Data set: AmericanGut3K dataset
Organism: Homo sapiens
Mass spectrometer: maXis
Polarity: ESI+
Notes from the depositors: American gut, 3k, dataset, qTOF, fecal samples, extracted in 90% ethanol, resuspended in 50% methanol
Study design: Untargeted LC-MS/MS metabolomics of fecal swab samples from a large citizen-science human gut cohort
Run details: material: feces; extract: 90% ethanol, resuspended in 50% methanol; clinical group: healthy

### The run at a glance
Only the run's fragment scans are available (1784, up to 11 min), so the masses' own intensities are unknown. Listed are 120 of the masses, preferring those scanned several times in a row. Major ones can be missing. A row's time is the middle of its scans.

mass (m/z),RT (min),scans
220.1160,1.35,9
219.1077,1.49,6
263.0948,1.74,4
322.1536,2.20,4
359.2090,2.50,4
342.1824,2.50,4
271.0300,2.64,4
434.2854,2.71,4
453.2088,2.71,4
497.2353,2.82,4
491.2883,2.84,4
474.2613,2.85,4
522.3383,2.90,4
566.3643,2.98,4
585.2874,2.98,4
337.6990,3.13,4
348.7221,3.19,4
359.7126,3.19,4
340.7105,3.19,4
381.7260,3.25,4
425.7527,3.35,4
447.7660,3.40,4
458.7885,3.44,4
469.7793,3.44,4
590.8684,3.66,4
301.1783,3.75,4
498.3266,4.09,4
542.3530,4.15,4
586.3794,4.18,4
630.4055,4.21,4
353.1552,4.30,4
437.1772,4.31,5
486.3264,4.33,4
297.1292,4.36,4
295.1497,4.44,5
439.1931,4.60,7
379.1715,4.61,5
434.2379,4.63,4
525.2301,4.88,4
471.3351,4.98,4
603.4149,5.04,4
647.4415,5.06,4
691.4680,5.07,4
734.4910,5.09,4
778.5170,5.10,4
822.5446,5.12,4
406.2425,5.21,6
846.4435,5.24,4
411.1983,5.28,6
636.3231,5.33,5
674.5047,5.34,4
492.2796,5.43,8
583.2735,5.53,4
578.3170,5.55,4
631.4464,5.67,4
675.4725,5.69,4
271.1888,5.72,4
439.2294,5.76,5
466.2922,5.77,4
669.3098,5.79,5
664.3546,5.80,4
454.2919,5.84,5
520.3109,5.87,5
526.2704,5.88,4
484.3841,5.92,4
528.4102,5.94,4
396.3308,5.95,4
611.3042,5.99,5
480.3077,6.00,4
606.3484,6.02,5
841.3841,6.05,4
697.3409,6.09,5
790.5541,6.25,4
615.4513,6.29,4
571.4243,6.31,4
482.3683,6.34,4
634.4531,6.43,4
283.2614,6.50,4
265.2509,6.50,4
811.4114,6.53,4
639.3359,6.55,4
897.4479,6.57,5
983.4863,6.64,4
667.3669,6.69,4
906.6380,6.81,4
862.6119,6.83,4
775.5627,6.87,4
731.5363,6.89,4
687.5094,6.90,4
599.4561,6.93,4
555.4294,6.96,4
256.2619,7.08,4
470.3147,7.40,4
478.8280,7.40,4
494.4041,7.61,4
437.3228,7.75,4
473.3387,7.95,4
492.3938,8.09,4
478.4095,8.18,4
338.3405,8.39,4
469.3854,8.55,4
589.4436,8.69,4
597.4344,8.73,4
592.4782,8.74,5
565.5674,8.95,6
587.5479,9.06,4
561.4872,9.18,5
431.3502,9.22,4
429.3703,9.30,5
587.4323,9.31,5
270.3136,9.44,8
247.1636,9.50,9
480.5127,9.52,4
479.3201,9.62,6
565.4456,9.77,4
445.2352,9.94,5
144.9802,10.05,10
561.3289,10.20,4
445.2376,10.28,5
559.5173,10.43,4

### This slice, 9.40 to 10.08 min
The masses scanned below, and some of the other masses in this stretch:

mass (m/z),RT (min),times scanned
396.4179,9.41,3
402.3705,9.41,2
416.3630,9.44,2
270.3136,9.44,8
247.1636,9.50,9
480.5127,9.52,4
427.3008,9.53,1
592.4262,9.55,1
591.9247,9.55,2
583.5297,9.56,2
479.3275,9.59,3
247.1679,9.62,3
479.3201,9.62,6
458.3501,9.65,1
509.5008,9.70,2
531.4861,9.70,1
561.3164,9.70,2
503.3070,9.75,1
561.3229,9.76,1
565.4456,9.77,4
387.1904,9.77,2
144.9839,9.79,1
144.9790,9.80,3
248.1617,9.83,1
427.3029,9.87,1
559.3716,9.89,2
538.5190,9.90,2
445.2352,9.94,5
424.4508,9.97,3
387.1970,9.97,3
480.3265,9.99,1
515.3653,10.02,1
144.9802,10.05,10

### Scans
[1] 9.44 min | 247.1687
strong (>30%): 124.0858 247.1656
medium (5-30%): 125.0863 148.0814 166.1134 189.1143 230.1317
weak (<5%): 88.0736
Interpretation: Ion formula probably C16H23O2+. A better scan would help confirm this. Much of the strong signal is not assigned to this ion.

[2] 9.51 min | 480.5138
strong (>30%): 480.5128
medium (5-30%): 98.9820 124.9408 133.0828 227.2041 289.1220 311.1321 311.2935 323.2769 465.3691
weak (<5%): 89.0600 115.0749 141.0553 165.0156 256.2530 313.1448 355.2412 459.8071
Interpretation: Ion formula probably C32H66NO+. A better scan would help confirm this.

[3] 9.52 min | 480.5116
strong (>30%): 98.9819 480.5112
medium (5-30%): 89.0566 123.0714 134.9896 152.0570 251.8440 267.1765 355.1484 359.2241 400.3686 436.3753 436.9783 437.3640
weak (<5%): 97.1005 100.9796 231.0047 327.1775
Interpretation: Ion formula probably C32H66NO+. A better scan would help confirm this.

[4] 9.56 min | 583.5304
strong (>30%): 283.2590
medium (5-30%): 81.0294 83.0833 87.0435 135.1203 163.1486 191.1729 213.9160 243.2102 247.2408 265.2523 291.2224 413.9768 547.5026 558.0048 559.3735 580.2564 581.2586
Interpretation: Ion formula probably C36H71O5+. Much of the strong signal is not assigned to this ion.

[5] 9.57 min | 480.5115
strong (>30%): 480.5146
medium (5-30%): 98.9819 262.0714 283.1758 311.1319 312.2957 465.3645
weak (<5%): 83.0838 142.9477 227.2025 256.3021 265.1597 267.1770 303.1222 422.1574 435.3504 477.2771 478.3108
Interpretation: Ion formula probably C32H66NO+. A better scan would help confirm this.

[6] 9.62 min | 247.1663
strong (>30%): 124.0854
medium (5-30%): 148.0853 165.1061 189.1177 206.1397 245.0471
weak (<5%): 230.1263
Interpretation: Ion formula probably C12H19N6+. A better scan would help confirm this.

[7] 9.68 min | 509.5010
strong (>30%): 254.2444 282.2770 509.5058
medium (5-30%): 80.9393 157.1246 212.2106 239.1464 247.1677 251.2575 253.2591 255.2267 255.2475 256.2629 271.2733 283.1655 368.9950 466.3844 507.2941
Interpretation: Ion formula probably C32H65N2O2+. A better scan would help confirm this.

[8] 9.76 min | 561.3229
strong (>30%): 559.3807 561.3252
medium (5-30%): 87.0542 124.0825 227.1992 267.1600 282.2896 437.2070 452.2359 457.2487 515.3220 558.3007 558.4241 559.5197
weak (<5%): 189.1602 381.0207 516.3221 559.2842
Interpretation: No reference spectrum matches. Formula: undetermined. Fragments with one fitting formula: 87.0542 C3H7N2O+.

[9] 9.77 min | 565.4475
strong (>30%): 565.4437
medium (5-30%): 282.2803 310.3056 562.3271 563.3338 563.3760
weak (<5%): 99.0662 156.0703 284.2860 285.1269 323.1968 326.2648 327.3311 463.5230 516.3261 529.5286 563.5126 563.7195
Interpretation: Ion formula probably C32H62NaO6+. This ion alone may not settle the call.

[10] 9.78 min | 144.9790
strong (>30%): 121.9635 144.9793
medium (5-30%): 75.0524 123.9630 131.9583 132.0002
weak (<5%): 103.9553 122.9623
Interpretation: Reads as inorganic or metal-containing ion.

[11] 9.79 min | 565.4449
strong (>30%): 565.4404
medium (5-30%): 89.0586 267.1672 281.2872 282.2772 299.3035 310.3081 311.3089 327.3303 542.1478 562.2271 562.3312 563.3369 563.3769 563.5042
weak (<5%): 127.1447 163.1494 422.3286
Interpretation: Ion formula probably C32H62NaO6+. This ion alone may not settle the call.

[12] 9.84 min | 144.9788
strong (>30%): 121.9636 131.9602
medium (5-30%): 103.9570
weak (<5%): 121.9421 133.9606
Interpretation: Reads as inorganic or metal-containing ion.

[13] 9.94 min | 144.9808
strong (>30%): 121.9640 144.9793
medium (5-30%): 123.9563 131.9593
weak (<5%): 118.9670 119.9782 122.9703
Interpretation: Reads as inorganic or metal-containing ion.

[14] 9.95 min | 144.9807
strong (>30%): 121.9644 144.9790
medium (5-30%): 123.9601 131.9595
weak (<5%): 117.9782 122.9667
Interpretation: Reads as inorganic or metal-containing ion.

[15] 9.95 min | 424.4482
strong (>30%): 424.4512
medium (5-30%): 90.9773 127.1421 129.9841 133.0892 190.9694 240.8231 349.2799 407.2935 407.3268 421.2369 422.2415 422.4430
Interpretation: Ion formula probably C28H58NO+. A better scan would help confirm this.

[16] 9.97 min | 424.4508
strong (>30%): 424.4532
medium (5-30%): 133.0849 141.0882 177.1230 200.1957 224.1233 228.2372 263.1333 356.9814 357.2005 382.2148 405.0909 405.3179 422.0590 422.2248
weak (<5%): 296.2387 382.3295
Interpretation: Ion formula probably C28H58NO+. A better scan would help confirm this.

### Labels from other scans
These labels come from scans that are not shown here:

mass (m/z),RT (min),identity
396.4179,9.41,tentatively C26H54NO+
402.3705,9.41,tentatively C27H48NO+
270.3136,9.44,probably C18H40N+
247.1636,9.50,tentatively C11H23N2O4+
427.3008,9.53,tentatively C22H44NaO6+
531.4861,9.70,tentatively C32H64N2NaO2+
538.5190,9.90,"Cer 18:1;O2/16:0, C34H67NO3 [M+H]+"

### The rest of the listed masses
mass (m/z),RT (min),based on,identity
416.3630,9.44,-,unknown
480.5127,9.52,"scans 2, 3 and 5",tentatively C32H66NO+
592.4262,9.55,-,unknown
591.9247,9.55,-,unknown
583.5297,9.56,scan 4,tentatively C36H71O5+ (the spectrum may be mixed)
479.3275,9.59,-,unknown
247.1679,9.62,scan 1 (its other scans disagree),tentatively C16H23O2+ (the spectrum may be mixed)
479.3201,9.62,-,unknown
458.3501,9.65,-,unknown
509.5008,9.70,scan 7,tentatively C32H65N2O2+
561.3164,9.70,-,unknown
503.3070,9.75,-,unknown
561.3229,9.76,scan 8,unknown
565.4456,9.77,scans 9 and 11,tentatively C32H62NaO6+
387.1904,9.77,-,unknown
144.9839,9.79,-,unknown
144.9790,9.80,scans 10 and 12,probably an inorganic or metal-containing ion
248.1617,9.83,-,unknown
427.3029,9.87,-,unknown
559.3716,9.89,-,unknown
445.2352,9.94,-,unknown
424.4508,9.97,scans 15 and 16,tentatively C28H58NO+
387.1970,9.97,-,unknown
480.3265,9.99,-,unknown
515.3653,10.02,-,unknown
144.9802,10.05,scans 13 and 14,probably an inorganic or metal-containing ion